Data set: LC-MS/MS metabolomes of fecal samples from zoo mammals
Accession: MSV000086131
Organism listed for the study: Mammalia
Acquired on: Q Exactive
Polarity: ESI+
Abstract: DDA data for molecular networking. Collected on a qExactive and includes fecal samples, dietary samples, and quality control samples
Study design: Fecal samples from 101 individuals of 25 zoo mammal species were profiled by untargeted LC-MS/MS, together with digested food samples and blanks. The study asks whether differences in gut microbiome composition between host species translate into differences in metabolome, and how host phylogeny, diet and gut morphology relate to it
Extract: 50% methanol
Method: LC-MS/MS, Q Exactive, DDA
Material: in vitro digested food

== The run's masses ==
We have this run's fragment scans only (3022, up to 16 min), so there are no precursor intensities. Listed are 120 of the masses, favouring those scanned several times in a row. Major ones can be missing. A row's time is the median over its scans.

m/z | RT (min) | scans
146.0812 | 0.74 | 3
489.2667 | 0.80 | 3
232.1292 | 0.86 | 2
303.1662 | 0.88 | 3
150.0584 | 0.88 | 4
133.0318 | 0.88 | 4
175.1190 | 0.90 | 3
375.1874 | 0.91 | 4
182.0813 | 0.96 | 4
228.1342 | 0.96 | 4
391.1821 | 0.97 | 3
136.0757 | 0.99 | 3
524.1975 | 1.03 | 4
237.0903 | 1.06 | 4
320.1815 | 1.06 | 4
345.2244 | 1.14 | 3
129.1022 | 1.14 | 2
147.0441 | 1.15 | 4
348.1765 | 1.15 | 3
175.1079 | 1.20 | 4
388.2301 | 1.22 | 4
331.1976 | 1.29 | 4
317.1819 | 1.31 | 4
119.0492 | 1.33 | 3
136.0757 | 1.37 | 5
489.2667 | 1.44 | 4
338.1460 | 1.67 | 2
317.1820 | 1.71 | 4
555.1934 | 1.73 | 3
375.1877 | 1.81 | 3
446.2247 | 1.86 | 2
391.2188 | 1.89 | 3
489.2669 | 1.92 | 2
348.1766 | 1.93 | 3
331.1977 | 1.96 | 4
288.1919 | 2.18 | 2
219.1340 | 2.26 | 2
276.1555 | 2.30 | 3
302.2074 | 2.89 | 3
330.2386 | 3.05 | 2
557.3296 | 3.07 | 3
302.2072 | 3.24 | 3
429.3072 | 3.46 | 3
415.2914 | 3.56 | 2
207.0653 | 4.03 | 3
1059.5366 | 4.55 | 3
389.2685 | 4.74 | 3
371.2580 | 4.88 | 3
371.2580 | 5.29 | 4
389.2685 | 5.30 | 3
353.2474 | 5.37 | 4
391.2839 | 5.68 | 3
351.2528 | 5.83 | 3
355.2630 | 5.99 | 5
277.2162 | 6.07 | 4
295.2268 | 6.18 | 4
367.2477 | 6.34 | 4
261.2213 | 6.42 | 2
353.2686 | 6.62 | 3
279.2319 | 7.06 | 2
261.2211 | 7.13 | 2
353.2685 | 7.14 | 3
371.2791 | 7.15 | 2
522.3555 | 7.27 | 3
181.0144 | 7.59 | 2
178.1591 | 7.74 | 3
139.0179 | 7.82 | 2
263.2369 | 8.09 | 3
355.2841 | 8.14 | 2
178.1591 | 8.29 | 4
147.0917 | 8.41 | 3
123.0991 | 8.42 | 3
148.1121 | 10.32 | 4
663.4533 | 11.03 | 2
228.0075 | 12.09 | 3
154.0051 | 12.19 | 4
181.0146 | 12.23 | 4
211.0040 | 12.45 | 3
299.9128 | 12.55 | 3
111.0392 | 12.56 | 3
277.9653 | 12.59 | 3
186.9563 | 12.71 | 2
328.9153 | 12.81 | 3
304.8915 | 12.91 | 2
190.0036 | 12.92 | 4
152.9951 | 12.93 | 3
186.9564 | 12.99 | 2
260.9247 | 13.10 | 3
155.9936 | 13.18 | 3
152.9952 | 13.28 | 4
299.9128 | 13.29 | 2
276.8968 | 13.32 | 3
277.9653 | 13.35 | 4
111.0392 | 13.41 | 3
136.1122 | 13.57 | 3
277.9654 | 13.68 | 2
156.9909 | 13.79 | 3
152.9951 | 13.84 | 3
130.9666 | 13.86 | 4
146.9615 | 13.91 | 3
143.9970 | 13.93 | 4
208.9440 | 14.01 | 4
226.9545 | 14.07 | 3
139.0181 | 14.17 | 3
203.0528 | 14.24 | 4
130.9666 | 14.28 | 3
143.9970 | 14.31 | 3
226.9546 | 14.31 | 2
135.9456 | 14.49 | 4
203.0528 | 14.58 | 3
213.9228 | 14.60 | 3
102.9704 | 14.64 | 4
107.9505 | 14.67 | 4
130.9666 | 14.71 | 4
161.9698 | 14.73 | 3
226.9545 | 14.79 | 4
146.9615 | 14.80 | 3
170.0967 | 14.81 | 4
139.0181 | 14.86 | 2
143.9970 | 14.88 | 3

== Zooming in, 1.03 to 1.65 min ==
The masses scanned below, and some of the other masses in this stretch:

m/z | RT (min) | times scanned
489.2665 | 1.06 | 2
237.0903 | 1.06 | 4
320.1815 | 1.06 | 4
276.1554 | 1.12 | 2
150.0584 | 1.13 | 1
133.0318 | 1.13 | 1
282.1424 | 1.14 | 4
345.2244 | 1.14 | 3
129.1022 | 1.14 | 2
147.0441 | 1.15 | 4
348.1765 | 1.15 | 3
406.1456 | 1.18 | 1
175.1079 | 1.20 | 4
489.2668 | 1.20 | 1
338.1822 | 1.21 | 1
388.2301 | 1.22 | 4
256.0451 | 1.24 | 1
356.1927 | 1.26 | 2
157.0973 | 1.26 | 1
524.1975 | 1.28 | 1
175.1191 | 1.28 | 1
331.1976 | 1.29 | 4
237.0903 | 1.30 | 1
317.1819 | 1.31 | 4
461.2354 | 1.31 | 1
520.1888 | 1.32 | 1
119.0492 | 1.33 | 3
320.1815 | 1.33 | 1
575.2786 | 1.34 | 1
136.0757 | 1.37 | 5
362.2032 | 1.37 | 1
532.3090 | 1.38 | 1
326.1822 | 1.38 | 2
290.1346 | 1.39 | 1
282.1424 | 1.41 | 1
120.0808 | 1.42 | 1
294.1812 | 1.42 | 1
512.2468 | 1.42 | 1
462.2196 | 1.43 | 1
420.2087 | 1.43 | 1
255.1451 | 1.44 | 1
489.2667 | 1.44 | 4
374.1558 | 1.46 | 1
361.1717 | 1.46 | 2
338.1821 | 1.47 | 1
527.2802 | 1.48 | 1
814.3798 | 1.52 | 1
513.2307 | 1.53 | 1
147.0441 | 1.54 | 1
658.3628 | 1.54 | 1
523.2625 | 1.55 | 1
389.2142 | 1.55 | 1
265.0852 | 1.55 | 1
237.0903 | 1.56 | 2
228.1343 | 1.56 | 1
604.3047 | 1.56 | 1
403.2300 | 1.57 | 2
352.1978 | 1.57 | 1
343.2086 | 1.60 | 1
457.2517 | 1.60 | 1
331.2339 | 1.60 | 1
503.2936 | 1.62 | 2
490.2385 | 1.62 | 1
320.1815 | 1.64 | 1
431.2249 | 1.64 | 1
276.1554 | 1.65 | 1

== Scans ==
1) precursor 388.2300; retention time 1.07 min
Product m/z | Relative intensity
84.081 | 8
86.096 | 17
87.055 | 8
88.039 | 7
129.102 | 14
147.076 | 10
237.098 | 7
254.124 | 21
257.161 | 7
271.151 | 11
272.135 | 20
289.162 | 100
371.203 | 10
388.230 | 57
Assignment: C15H30N7O5+; most likely C15H29N7O5 as [M+H]+. No structure assigned. Estimated probability 0.99.
Assigned peaks: 84.081 = C5H10N+ | 86.096 = C5H12N+ | 87.055 = C3H7N2O+ | 88.039 = C3H6NO2+ | 129.102 = C6H13N2O+ | 147.076 = C5H11N2O3+ | 254.124 = C10H16N5O3+ | 257.161 = C11H21N4O3+ | 271.151 = C10H19N6O3+ | 272.135 = C10H18N5O4+ | 289.162 = C10H21N6O4+ (loss of C5H9NO) | 371.203 = C15H27N6O5+ (loss of NH3) | 388.230 = C15H30N7O5+ (precursor)
Chance of each structure for C15H29N7O5 [M+H]+: 47% Asn-Arg-Val, CC(C)C(NC(=O)C(CCCN=C(N)N)NC(=O)C(N)CC(N)=O)C(=O)O | 53% none of these

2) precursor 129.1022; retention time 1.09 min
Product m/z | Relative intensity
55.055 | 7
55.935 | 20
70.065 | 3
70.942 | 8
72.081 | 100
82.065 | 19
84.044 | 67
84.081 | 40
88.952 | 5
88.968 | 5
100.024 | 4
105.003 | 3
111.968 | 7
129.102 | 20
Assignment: The ion is C6H13N2O+. Estimated probability 0.99.
Assigned peaks: 55.055 = C4H7+ (loss of C2H6N2O) | 72.081 = C4H10N+ (loss of C2H3NO) | 82.065 = C5H8N+ (loss of CH5NO) | 84.044 = C4H6NO+ (loss of C2H7N) | 84.081 = C5H10N+ (loss of CH3NO) | 129.102 = C6H13N2O+ (precursor)

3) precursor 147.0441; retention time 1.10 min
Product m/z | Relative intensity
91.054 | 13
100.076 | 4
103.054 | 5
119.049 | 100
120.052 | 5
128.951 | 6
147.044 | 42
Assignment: The ion is C9H7O2+. May be an in-source fragment. Estimated probability 1.00.
Assigned peaks: 91.054 = C7H7+ (loss of C2O2) | 103.054 = C8H7+ (loss of CO2) | 119.049 = C8H7O+ (loss of CO) | 147.044 = C9H7O2+ (precursor)

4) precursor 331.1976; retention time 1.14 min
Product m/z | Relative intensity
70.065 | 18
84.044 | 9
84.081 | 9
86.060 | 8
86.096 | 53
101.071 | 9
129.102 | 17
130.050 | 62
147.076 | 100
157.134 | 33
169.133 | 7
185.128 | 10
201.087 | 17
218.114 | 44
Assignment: C14H27N4O5+; most likely C14H26N4O5 as [M+H]+. No structure assigned. Estimated probability 0.96. Class: Polypeptides.
Assigned peaks: 70.065 = C4H8N+ | 84.044 = C4H6NO+ | 84.081 = C5H10N+ | 86.060 = C4H8NO+ | 86.096 = C5H12N+ | 101.071 = C4H9N2O+ | 129.102 = C6H13N2O+ | 130.050 = C5H8NO3+ | 147.076 = C5H11N2O3+ | 157.134 = C8H17N2O+ | 169.133 = C9H17N2O+ | 185.128 = C9H17N2O2+ | 201.087 = C8H13N2O4+ | 218.114 = C8H16N3O4+
Chance of each structure for C14H26N4O5 [M+H]+: 25% Ala-Leu-Gln, CC(C)CC(NC(=O)C(C)N)C(=O)NC(CCC(N)=O)C(=O)O | 11% Ala-Ile-Gln, CCC(C)C(NC(=O)C(C)N)C(=O)NC(CCC(N)=O)C(=O)O | 64% none of these

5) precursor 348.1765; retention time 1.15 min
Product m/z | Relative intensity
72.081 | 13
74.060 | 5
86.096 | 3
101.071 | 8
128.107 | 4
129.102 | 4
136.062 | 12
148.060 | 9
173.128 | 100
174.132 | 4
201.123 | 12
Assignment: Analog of Leu-Glu (CC(C)CC(N)C(=O)NC(CCC(=O)O)C(=O)O); mass difference +87.0320, +C3H5NO2. Likely C14H25N3O7, observed as [M+H]+. The scaffold is a hypothesis.
Assigned peaks: 72.081 = C4H10N+ | 86.096 = C5H12N+ | 129.102 = C6H13N2O+ | 148.060 = C5H10NO4+ | 173.128 = C8H17N2O2+

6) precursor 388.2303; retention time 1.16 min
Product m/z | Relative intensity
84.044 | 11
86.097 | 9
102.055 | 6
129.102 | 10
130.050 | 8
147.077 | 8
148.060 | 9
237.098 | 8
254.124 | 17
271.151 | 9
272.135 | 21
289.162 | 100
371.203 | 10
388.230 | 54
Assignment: C15H30N7O5+; most likely C15H29N7O5 as [M+H]+. No structure assigned. Estimated probability 0.99.
Assigned peaks: 84.044 = C4H6NO+ | 86.097 = C5H12N+ | 102.055 = C4H8NO2+ | 129.102 = C6H13N2O+ | 130.050 = C5H8NO3+ | 147.077 = C5H11N2O3+ | 148.060 = C5H10NO4+ | 254.124 = C10H16N5O3+ | 271.151 = C10H19N6O3+ | 272.135 = C10H18N5O4+ | 289.162 = C10H21N6O4+ (loss of C5H9NO) | 371.203 = C15H27N6O5+ (loss of NH3) | 388.230 = C15H30N7O5+ (precursor)
Chance of each structure for C15H29N7O5 [M+H]+: 47% Asn-Arg-Val, CC(C)C(NC(=O)C(CCCN=C(N)N)NC(=O)C(N)CC(N)=O)C(=O)O | 53% none of these

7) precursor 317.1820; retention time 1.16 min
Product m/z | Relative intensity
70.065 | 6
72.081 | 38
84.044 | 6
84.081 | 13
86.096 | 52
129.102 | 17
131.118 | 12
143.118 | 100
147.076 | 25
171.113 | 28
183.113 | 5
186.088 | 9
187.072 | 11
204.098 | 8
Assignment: C13H25N4O5+; most likely C13H24N4O5 as [M+H]+. No structure assigned. Estimated probability 0.99.
Assigned peaks: 70.065 = C4H8N+ | 72.081 = C4H10N+ | 84.044 = C4H6NO+ | 84.081 = C5H10N+ | 86.096 = C5H12N+ | 129.102 = C6H13N2O+ | 131.118 = C6H15N2O+ | 143.118 = C7H15N2O+ | 147.076 = C5H11N2O3+ | 171.113 = C8H15N2O2+ | 183.113 = C9H15N2O2+ | 186.088 = C7H12N3O3+ | 187.072 = C7H11N2O4+ | 204.098 = C7H14N3O4+

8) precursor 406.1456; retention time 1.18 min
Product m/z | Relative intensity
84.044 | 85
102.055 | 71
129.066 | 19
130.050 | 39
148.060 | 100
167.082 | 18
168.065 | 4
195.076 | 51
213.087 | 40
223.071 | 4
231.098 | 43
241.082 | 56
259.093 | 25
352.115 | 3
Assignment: Likely H-Glu-Glu-Glu-OH, NC(CCC(=O)O)C(=O)NC(CCC(=O)O)C(=O)NC(CCC(=O)O)C(=O)O or a close isomer (C15H23N3O10, [M+H]+). Estimated probability 0.70.
Assigned peaks: 84.044 = C4H6NO+ | 102.055 = C4H8NO2+ | 129.066 = C5H9N2O2+ | 130.050 = C5H8NO3+ | 148.060 = C5H10NO4+ | 167.082 = C8H11N2O2+ | 195.076 = C9H11N2O3+ | 213.087 = C9H13N2O4+ | 231.098 = C9H15N2O5+ | 241.082 = C10H13N2O5+ | 259.093 = C10H15N2O6+

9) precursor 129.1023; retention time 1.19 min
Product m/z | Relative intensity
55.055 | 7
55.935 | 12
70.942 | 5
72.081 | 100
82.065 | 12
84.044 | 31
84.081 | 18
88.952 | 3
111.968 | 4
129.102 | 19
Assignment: The ion is C6H13N2O+. May be an in-source fragment. Estimated probability 0.99.
Assigned peaks: 55.055 = C4H7+ (loss of C2H6N2O) | 72.081 = C4H10N+ (loss of C2H3NO) | 82.065 = C5H8N+ (loss of CH5NO) | 84.044 = C4H6NO+ (loss of C2H7N) | 84.081 = C5H10N+ (loss of CH3NO) | 129.102 = C6H13N2O+ (precursor)

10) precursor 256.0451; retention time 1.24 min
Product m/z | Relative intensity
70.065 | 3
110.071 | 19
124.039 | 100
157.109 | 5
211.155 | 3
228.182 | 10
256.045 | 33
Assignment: The ion is C10H10NO7+. Estimated probability 0.98.
Assigned peaks: 124.039 = C6H6NO2+ | 256.045 = C10H10NO7+ (precursor)
Chance of each structure for C10H9NO7 [M+H]+: 8% O=C(OC(C(=O)O)C(O)C(=O)O)c1cccnc1 (in silico) | 5% 2,5,6-trihydroxy-2-pyridin-3-yl-1,3-dioxepane-4,7-dione, O=C1OC(O)(c2cccnc2)OC(=O)C(O)C1O | 4% O=C(OC(C(=O)O)C(O)C(=O)O)c1ccncc1 (in silico) | 83% none of these

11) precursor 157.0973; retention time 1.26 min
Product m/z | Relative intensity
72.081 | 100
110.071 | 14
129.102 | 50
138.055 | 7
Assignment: The ion is C7H13N2O2+. May be an in-source fragment. Estimated probability 1.00.
Assigned peaks: 72.081 = C4H10N+ (loss of C3H3NO2) | 129.102 = C6H13N2O+ (loss of CO)

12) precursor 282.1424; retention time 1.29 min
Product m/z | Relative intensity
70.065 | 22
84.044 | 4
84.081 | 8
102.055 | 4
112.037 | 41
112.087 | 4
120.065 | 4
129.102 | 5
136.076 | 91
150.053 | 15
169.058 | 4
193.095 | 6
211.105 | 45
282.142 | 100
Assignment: C11H21N3NaO4+; most likely C11H21N3O4 as [M+Na]+. No structure assigned. Estimated probability 0.95.
Assigned peaks: 70.065 = C4H8N+ | 84.044 = C4H6NO+ | 84.081 = C5H10N+ | 102.055 = C4H8NO2+ | 112.037 = C3H7NNaO2+ | 112.087 = C5H10N3+ | 120.065 = C4H10NO3+ | 129.102 = C6H13N2O+ | 136.076 = C8H10NO+ | 150.053 = C6H9NNaO2+ | 169.058 = C5H10N2NaO3+ | 193.095 = C8H14N2NaO2+ (loss of C3H7NO2) | 211.105 = C8H16N2NaO3+ (loss of C3H5NO) | 282.142 = C11H21N3NaO4+ (precursor)

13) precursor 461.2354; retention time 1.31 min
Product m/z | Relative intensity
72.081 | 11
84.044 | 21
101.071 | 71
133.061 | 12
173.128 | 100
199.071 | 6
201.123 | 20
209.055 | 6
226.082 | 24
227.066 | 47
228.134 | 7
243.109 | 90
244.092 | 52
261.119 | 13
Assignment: Tentative composition C18H33N6O8+. Estimated probability 0.81.
Assigned peaks: 72.081 = C4H10N+ | 84.044 = C4H6NO+ | 101.071 = C4H9N2O+ | 133.061 = C4H9N2O3+ | 173.128 = C8H17N2O2+ | 199.071 = C8H11N2O4+ | 201.123 = C9H17N2O3+ | 209.055 = C9H9N2O4+ | 226.082 = C9H12N3O4+ | 227.066 = C9H11N2O5+ | 228.134 = C10H18N3O3+ | 243.109 = C9H15N4O4+ | 244.092 = C9H14N3O5+ | 261.119 = C9H17N4O5+

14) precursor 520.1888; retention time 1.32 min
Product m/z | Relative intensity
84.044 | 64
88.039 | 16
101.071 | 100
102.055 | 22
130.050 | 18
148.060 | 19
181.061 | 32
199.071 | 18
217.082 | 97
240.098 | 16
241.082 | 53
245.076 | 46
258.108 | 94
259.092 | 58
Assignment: Tentative composition C19H30N5O12+. Estimated probability 0.70.
Assigned peaks: 84.044 = C4H6NO+ | 88.039 = C3H6NO2+ | 101.071 = C4H9N2O+ | 102.055 = C4H8NO2+ | 130.050 = C5H8NO3+ | 148.060 = C5H10NO4+ | 181.061 = C8H9N2O3+ | 199.071 = C8H11N2O4+ | 217.082 = C8H13N2O5+ | 240.098 = C10H14N3O4+ | 241.082 = C10H13N2O5+ | 245.076 = C9H13N2O6+ | 258.108 = C10H16N3O5+ | 259.092 = C10H15N2O6+

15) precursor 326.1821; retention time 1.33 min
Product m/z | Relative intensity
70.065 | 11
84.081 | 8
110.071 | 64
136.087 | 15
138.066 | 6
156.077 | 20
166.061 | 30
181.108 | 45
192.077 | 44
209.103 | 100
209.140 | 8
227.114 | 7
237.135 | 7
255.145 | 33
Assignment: Tentatively CC(N)C(=O)NC(Cc1cnc[nH]1)C(=O)NC(C(=O)O)C(C)C or a related isomer (C14H23N5O4, [M+H]+). Estimated probability 0.55. Class: Polypeptides.
Assigned peaks: 70.065 = C4H8N+ | 84.081 = C5H10N+ | 110.071 = C5H8N3+ | 136.087 = C7H10N3+ | 138.066 = C6H8N3O+ | 156.077 = C6H10N3O2+ | 166.061 = C7H8N3O2+ | 181.108 = C8H13N4O+ | 192.077 = C9H10N3O2+ | 209.103 = C9H13N4O2+ | 209.140 = C10H17N4O+ | 227.114 = C9H15N4O3+ (loss of C5H9NO) | 237.135 = C11H17N4O2+ (loss of C3H7NO2) | 255.145 = C11H19N4O3+ (loss of C3H5NO)

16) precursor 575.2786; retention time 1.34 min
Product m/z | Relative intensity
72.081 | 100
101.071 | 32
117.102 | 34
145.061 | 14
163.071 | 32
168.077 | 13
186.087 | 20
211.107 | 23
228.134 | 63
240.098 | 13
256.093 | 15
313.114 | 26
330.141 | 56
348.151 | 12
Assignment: Fragments with one fitting formula: 168.077 C7H10N3O2+, 145.061 C5H9N2O3+, 117.102 C5H13N2O+, 101.071 C4H9N2O+, 72.081 C4H10N+. Tentative formulas, best first: C22H39N8O10+ 0.26. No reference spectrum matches.

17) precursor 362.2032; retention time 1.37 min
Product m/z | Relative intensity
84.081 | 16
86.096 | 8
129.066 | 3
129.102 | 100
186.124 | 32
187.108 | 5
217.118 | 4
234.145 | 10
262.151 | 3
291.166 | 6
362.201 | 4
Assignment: C14H28N5O6+; most likely C14H27N5O6 as [M+H]+. No structure assigned. Estimated probability 0.93.
Assigned peaks: 84.081 = C5H10N+ | 86.096 = C5H12N+ | 129.102 = C6H13N2O+ | 186.124 = C8H16N3O2+ | 187.108 = C8H15N2O3+ | 217.118 = C9H17N2O4+ | 234.145 = C9H20N3O4+ | 291.166 = C11H23N4O5+ (loss of C3H5NO) | 362.201 = C14H28N5O6+ (precursor)
Chance of each structure for C14H27N5O6 [M+H]+: 14% CC(N)C(=O)NCC(=O)NC(CCCCN)C(=O)NC(CO)C(=O)O (in silico) | 86% none of these

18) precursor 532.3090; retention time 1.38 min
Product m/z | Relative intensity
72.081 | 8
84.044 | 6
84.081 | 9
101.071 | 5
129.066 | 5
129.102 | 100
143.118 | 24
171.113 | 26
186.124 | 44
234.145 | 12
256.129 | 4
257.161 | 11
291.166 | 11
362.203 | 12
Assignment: Tentative composition C22H42N7O8+. Estimated probability 0.55.
Assigned peaks: 72.081 = C4H10N+ | 84.044 = C4H6NO+ | 84.081 = C5H10N+ | 101.071 = C4H9N2O+ | 129.066 = C5H9N2O2+ | 129.102 = C6H13N2O+ | 143.118 = C7H15N2O+ | 171.113 = C8H15N2O2+ | 186.124 = C8H16N3O2+ | 234.145 = C9H20N3O4+ | 256.129 = C11H18N3O4+ | 257.161 = C11H21N4O3+ | 291.166 = C11H23N4O5+ | 362.203 = C14H28N5O6+
Chance of each structure for C22H41N7O8 [M+H]+: 6% CC(=O)C(NC(=O)C(CCC(N)=O)NC(=O)C(NC(=O)CNC(=O)C(N)CCCCN)C(C)O)C(C)O | 4% CC(NC(=O)C(N)CCC(N)=O)C(=O)NC(C(=O)NC(CCCCN)C(=O)NC(CO)C(=O)O)C(C)C (in silico) | 90% none of these

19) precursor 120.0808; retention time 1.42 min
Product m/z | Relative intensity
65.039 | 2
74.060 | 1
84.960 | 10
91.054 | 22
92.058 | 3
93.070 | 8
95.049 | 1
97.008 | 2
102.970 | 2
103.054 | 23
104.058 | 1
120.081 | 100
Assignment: The ion is C8H10N+. Estimated probability 1.00.
Assigned peaks: 65.039 = C5H5+ (loss of C3H5N) | 91.054 = C7H7+ (loss of CH3N) | 93.070 = C7H9+ (loss of HCN) | 103.054 = C8H7+ (loss of NH3) | 120.081 = C8H10N+ (precursor)

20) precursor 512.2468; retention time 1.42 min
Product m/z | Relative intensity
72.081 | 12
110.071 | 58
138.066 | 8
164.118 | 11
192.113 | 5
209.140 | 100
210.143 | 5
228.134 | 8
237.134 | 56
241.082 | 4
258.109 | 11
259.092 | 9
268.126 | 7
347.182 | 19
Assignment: C21H34N7O8+; most likely C21H33N7O8 as [M+H]+. No structure assigned. Estimated probability 0.99. Class: Polypeptides.
Assigned peaks: 72.081 = C4H10N+ | 110.071 = C5H8N3+ | 138.066 = C6H8N3O+ | 164.118 = C9H14N3+ | 192.113 = C10H14N3O+ | 209.140 = C10H17N4O+ | 228.134 = C10H18N3O3+ | 237.134 = C11H17N4O2+ | 258.109 = C10H16N3O5+ | 259.092 = C10H15N2O6+
Chance of each structure for C21H33N7O8 [M+H]+: 22% CC(C)C(NC(=O)C(N)Cc1cnc[nH]1)C(=O)NC(CCC(N)=O)C(=O)NC(CCC(=O)O)C(=O)O (in silico) | 78% none of these

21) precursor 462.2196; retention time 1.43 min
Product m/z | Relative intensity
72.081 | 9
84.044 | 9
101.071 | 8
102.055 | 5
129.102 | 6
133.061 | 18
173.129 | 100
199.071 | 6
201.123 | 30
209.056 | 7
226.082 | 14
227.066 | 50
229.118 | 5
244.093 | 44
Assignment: Tentative composition C18H32N5O9+. Estimated probability 0.60.
Assigned peaks: 72.081 = C4H10N+ | 84.044 = C4H6NO+ | 101.071 = C4H9N2O+ | 102.055 = C4H8NO2+ | 129.102 = C6H13N2O+ | 133.061 = C4H9N2O3+ | 173.129 = C8H17N2O2+ | 199.071 = C8H11N2O4+ | 201.123 = C9H17N2O3+ | 209.056 = C9H9N2O4+ | 226.082 = C9H12N3O4+ | 227.066 = C9H11N2O5+ | 229.118 = C10H17N2O4+ | 244.093 = C9H14N3O5+

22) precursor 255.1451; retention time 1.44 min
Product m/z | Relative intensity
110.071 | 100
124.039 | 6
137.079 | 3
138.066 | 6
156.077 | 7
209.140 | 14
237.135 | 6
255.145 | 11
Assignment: The ion is C11H19N4O3+. Estimated probability 1.00. Class: Carboxylic acids and derivatives.
Assigned peaks: 110.071 = C5H8N3+ | 124.039 = C6H6NO2+ | 138.066 = C6H8N3O+ | 156.077 = C6H10N3O2+ (loss of C5H9NO) | 209.140 = C10H17N4O+ (loss of CH2O2) | 237.135 = C11H17N4O2+ (loss of H2O) | 255.145 = C11H19N4O3+ (precursor)

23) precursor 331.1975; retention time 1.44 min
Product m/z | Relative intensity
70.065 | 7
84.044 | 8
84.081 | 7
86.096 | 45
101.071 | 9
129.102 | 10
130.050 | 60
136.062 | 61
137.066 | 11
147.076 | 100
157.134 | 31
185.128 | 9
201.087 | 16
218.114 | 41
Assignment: C14H27N4O5+; most likely C14H26N4O5 as [M+H]+. No structure assigned. Estimated probability 0.95.
Assigned peaks: 70.065 = C4H8N+ | 84.044 = C4H6NO+ | 84.081 = C5H10N+ | 86.096 = C5H12N+ | 101.071 = C4H9N2O+ | 129.102 = C6H13N2O+ | 130.050 = C5H8NO3+ | 147.076 = C5H11N2O3+ | 157.134 = C8H17N2O+ | 185.128 = C9H17N2O2+ | 201.087 = C8H13N2O4+ | 218.114 = C8H16N3O4+
Chance of each structure for C14H26N4O5 [M+H]+: 25% Ala-Leu-Gln, CC(C)CC(NC(=O)C(C)N)C(=O)NC(CCC(N)=O)C(=O)O | 11% Ala-Ile-Gln, CCC(C)C(NC(=O)C(C)N)C(=O)NC(CCC(N)=O)C(=O)O | 64% none of these

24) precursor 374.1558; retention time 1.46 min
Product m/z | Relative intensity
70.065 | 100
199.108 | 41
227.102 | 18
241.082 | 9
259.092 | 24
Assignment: Tentatively Pro-Glu-Glu, O=C(O)CCC(NC(=O)C(CCC(=O)O)NC(=O)C1CCCN1)C(=O)O or a related isomer (C15H23N3O8, [M+H]+). Estimated probability 0.52.
Assigned peaks: 70.065 = C4H8N+ | 199.108 = C9H15N2O3+ | 227.102 = C10H15N2O4+ | 241.082 = C10H13N2O5+ | 259.092 = C10H15N2O6+
Chance of each structure for C15H23N3O8 [M+H]+: 34% Pro-Glu-Glu, O=C(O)CCC(NC(=O)C(CCC(=O)O)NC(=O)C1CCCN1)C(=O)O | 66% none of these

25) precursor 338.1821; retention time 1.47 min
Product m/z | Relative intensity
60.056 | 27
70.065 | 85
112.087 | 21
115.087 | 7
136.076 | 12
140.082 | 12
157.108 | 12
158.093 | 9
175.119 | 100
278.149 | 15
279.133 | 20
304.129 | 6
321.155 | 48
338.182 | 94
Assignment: Tentatively Arginyltyrosine, N=C(N)NCCCC(N)C(=O)NC(Cc1ccc(O)cc1)C(=O)O or a related isomer (C15H23N5O4, [M+H]+). Estimated probability 0.51. Class: Carboxylic acids and derivatives.
Assigned peaks: 70.065 = C4H8N+ | 112.087 = C5H10N3+ | 115.087 = C5H11N2O+ | 136.076 = C8H10NO+ | 140.082 = C6H10N3O+ | 157.108 = C6H13N4O+ | 158.093 = C6H12N3O2+ | 175.119 = C6H15N4O2+ | 278.149 = C14H20N3O3+ (loss of CH4N2O) | 279.133 = C14H19N2O4+ (loss of CH5N3) | 321.155 = C15H21N4O4+ (loss of NH3) | 338.182 = C15H24N5O4+ (precursor)
Chance of each structure for C15H23N5O4 [M+H]+: 25% Arginyltyrosine, N=C(N)NCCCC(N)C(=O)NC(Cc1ccc(O)cc1)C(=O)O | 10% Kyotorphin, N=C(N)NCCCC(NC(=O)C(N)Cc1ccc(O)cc1)C(=O)O | 65% none of these

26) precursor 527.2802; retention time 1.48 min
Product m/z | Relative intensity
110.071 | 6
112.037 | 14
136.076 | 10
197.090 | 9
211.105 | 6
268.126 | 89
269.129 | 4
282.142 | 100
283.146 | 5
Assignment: Fragments with one fitting formula: 136.076 C8H10NO+, 110.071 C5H8N3+. No formula scored well. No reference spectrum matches.

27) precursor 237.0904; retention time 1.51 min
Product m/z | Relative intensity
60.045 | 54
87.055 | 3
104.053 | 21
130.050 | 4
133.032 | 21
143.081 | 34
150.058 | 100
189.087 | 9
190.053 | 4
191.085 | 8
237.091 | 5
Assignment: Tentatively Serylmethionine, CSCCC(NC(=O)C(N)CO)C(=O)O or a related isomer (C8H16N2O4S, [M+H]+). Estimated probability 0.54.
Assigned peaks: 60.045 = C2H6NO+ | 104.053 = C4H10NS+ | 133.032 = C5H9O2S+ | 143.081 = C6H11N2O2+ (loss of C2H6O2S) | 150.058 = C5H12NO2S+ (loss of C3H5NO2) | 189.087 = C7H13N2O4+ (loss of CH4S) | 190.053 = C7H12NO3S+ (loss of CH5NO) | 191.085 = C7H15N2O2S+ (loss of CH2O2) | 237.091 = C8H17N2O4S+ (precursor)

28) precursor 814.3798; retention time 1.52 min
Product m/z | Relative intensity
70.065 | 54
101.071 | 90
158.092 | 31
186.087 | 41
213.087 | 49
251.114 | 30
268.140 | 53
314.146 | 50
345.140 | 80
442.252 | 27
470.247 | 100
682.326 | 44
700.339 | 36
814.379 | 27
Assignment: Fragments with one fitting formula: 158.092 C6H12N3O2+, 101.071 C4H9N2O+, 70.065 C4H8N+. No formula scored well. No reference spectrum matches.

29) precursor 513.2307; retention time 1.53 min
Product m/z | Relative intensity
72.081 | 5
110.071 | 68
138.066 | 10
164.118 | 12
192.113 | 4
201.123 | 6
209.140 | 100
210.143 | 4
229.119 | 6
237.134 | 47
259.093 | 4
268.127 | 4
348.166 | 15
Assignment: C21H33N6O9+; most likely C21H32N6O9 as [M+H]+. No structure assigned. Estimated probability 0.74.
Assigned peaks: 72.081 = C4H10N+ | 110.071 = C5H8N3+ | 138.066 = C6H8N3O+ | 164.118 = C9H14N3+ | 192.113 = C10H14N3O+ | 201.123 = C9H17N2O3+ | 209.140 = C10H17N4O+ | 229.119 = C10H17N2O4+ | 237.134 = C11H17N4O2+
Chance of each structure for C21H32N6O9 [M+H]+: 11% CC(C)C(NC(=O)C(N)Cc1cnc[nH]1)C(=O)NC(CCC(=O)O)C(=O)NC(CCC(=O)O)C(=O)O (in silico) | 89% none of these

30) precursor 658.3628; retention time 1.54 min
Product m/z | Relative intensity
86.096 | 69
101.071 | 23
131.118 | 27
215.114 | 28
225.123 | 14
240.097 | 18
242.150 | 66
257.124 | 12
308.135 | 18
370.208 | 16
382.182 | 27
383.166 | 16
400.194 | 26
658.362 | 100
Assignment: Fragments with one fitting formula: 131.118 C6H15N2O+, 101.071 C4H9N2O+, 86.096 C5H12N+. No formula scored well. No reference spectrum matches.

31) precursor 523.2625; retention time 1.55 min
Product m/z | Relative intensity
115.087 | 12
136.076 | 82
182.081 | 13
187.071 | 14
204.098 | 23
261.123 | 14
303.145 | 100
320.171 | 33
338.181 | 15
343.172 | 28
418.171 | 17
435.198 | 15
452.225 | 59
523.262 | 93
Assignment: Tentative composition C22H35N8O7+. Estimated probability 0.88.
Assigned peaks: 115.087 = C5H11N2O+ | 136.076 = C8H10NO+ | 182.081 = C9H12NO3+ | 187.071 = C7H11N2O4+ | 204.098 = C7H14N3O4+ | 261.123 = C14H17N2O3+ | 343.172 = C13H23N6O5+ | 418.171 = C19H24N5O6+ | 435.198 = C19H27N6O6+ (loss of C3H8N2O) | 452.225 = C19H30N7O6+ (loss of C3H5NO) | 523.262 = C22H35N8O7+ (precursor)

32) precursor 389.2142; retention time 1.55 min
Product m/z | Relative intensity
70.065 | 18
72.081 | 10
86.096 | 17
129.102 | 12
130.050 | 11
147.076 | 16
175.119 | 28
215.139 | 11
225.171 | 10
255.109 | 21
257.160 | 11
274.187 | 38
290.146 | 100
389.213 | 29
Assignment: Tentatively Asp-Arg-Val, CC(C)C(NC(=O)C(CCCN=C(N)N)NC(=O)C(N)CC(=O)O)C(=O)O or a related isomer (C15H28N6O6, [M+H]+). Estimated probability 0.67. Class: Polypeptides.
Assigned peaks: 70.065 = C4H8N+ | 72.081 = C4H10N+ | 86.096 = C5H12N+ | 129.102 = C6H13N2O+ | 130.050 = C5H8NO3+ | 147.076 = C5H11N2O3+ | 175.119 = C6H15N4O2+ | 215.139 = C10H19N2O3+ | 225.171 = C11H21N4O+ | 255.109 = C10H15N4O4+ | 257.160 = C11H21N4O3+ | 274.187 = C11H24N5O3+ | 290.146 = C10H20N5O5+ (loss of C5H9NO) | 389.213 = C15H29N6O6+ (precursor)

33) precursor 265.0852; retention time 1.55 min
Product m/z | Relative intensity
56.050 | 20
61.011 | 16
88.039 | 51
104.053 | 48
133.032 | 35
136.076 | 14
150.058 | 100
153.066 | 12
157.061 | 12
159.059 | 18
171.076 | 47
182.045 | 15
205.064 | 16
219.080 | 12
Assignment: C9H17N2O5S+; most likely C9H16N2O5S as [M+H]+. No structure assigned. Estimated probability 1.00. Class: Carboxylic acids and derivatives.
Assigned peaks: 56.050 = C3H6N+ | 61.011 = C2H5S+ | 88.039 = C3H6NO2+ | 104.053 = C4H10NS+ | 133.032 = C5H9O2S+ | 136.076 = C8H10NO+ | 150.058 = C5H12NO2S+ | 153.066 = C7H9N2O2+ | 157.061 = C6H9N2O3+ | 159.059 = C6H11N2OS+ | 171.076 = C7H11N2O3+ (loss of C2H6O2S) | 182.045 = C8H8NO4+ | 205.064 = C7H13N2O3S+ (loss of C2H4O2) | 219.080 = C8H15N2O3S+ (loss of CH2O2)
Chance of each structure for C9H16N2O5S [M+H]+: 47% Asp-Met, CSCCC(NC(=O)C(N)CC(=O)O)C(=O)O | 53% none of these

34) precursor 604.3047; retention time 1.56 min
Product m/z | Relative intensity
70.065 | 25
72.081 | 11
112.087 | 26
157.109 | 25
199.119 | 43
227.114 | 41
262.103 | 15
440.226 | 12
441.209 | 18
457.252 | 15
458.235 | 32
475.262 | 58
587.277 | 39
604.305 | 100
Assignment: C23H42N9O10+; most likely C23H41N9O10 as [M+H]+. No structure assigned. Estimated probability 0.97.
Assigned peaks: 70.065 = C4H8N+ | 72.081 = C4H10N+ | 112.087 = C5H10N3+ | 157.109 = C6H13N4O+ | 199.119 = C8H15N4O2+ | 227.114 = C9H15N4O3+ | 262.103 = C9H16N3O6+ | 440.226 = C18H30N7O6+ | 441.209 = C18H29N6O7+ | 458.235 = C18H32N7O7+ | 475.262 = C18H35N8O7+ | 587.277 = C23H39N8O10+ (loss of NH3) | 604.305 = C23H42N9O10+ (precursor)
Chance of each structure for C23H41N9O10 [M+H]+: 20% CC(C)C(NC(=O)C(CO)NC(=O)C(N)CCCNC(=N)N)C(=O)NC(CC(N)=O)C(=O)NC(CCC(=O)O)C(=O)O (in silico) | 80% none of these

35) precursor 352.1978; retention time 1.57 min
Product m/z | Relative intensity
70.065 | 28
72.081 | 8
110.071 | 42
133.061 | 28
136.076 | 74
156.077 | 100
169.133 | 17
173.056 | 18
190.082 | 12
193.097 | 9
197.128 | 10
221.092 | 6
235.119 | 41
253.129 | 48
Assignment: Tentatively CC(C)C(N)C(=O)N1CCCC1C(=O)NC(Cc1cnc[nH]1)C(=O)O or a related isomer (C16H25N5O4, [M+H]+). Estimated probability 0.52.
Assigned peaks: 70.065 = C4H8N+ | 72.081 = C4H10N+ | 110.071 = C5H8N3+ | 133.061 = C4H9N2O3+ | 136.076 = C8H10NO+ | 156.077 = C6H10N3O2+ | 169.133 = C9H17N2O+ | 173.056 = C6H9N2O4+ | 190.082 = C6H12N3O4+ | 193.097 = C10H13N2O2+ | 197.128 = C10H17N2O2+ | 221.092 = C11H13N2O3+ | 235.119 = C11H15N4O2+ | 253.129 = C11H17N4O3+ (loss of C5H9NO)
Chance of each structure for C16H25N5O4 [M+H]+: 36% CC(C)C(N)C(=O)N1CCCC1C(=O)NC(Cc1cnc[nH]1)C(=O)O | 64% none of these

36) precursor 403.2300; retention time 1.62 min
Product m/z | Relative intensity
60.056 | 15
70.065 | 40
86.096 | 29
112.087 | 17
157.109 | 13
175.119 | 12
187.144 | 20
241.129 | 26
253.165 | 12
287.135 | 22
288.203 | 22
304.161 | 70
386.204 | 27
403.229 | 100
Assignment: C16H31N6O6+; most likely C16H30N6O6 as [M+H]+. No structure assigned. Estimated probability 1.00.
Assigned peaks: 70.065 = C4H8N+ | 86.096 = C5H12N+ | 112.087 = C5H10N3+ | 157.109 = C6H13N4O+ | 175.119 = C6H15N4O2+ | 187.144 = C9H19N2O2+ | 241.129 = C10H17N4O3+ | 287.135 = C11H19N4O5+ | 288.203 = C12H26N5O3+ | 304.161 = C11H22N5O5+ (loss of C5H9NO) | 386.204 = C16H28N5O6+ (loss of NH3) | 403.229 = C16H31N6O6+ (precursor)

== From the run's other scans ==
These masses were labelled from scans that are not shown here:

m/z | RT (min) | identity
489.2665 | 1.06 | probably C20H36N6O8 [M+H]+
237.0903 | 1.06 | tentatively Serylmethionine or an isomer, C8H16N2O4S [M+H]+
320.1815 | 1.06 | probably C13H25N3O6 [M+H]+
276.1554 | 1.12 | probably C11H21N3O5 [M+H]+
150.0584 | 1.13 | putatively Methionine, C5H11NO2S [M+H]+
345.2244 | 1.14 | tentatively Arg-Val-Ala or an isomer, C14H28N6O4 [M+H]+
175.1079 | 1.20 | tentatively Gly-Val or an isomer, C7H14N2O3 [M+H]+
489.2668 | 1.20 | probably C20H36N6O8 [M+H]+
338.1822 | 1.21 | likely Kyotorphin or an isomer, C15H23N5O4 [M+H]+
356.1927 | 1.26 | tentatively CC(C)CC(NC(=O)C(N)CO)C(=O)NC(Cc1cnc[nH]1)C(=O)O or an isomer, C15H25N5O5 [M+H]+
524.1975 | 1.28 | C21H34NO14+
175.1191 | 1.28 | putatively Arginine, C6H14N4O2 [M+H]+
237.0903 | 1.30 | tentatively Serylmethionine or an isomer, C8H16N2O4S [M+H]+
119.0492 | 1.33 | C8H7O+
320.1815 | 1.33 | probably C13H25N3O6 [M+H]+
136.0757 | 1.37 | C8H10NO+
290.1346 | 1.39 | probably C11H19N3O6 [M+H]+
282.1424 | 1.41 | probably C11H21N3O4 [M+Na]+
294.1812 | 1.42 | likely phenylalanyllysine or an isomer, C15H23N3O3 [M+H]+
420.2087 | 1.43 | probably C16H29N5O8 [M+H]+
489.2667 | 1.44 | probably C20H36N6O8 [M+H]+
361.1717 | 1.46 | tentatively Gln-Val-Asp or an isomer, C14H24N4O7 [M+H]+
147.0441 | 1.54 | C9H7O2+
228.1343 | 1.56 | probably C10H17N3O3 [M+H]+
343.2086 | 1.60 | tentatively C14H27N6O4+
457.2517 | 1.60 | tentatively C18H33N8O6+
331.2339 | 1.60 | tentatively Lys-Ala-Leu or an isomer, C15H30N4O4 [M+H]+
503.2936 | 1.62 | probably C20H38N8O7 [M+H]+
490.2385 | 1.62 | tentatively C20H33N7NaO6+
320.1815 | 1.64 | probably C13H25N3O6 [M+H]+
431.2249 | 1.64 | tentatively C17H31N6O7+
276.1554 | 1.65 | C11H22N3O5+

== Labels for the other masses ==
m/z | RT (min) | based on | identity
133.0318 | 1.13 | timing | probably [M+H-NH3]+ of the molecule that gives 150.0584 (putatively Methionine)
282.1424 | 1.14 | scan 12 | probably C11H21N3O4 [M+Na]+
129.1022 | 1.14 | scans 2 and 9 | C6H13N2O+
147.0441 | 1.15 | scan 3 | C9H7O2+
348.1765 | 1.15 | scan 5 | probably C14H25N3O7 [M+H]+
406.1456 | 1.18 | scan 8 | likely H-Glu-Glu-Glu-OH or an isomer, C15H23N3O10 [M+H]+
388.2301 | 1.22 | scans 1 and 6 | probably C15H29N7O5 [M+H]+
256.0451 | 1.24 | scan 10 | C10H10NO7+
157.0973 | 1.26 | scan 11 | C7H13N2O2+
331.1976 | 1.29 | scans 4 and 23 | probably C14H26N4O5 [M+H]+
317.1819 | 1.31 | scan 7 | probably C13H24N4O5 [M+H]+
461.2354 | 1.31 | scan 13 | tentatively C18H33N6O8+
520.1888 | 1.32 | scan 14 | tentatively C19H30N5O12+
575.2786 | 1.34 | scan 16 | unlabelled
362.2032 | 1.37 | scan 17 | probably C14H27N5O6 [M+H]+
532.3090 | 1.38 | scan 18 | tentatively C22H42N7O8+
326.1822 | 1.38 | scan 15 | tentatively CC(N)C(=O)NC(Cc1cnc[nH]1)C(=O)NC(C(=O)O)C(C)C or an isomer, C14H23N5O4 [M+H]+
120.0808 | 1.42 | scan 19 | C8H10N+
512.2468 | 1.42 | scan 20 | probably C21H33N7O8 [M+H]+
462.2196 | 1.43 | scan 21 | tentatively C18H32N5O9+
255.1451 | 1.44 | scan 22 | C11H19N4O3+
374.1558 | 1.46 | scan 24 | tentatively Pro-Glu-Glu or an isomer, C15H23N3O8 [M+H]+
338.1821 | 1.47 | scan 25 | tentatively Arginyltyrosine or an isomer, C15H23N5O4 [M+H]+
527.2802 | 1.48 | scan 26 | unlabelled
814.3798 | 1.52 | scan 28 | unlabelled
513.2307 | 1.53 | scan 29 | probably C21H32N6O9 [M+H]+
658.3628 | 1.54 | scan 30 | unlabelled
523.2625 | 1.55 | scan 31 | tentatively C22H35N8O7+
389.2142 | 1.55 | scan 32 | tentatively Asp-Arg-Val or an isomer, C15H28N6O6 [M+H]+
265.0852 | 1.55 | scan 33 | probably C9H16N2O5S [M+H]+
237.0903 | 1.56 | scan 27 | tentatively Serylmethionine or an isomer, C8H16N2O4S [M+H]+
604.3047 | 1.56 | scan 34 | probably C23H41N9O10 [M+H]+
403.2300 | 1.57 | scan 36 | probably C16H30N6O6 [M+H]+
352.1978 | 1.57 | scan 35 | tentatively CC(C)C(N)C(=O)N1CCCC1C(=O)NC(Cc1cnc[nH]1)C(=O)O or an isomer, C16H25N5O4 [M+H]+

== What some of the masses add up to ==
- At 1.13 min, 2 masses probably come from one molecule, putatively Methionine (C5H11NO2S): 150.0584 [M+H]+ and 133.0318 [M+H-NH3]+.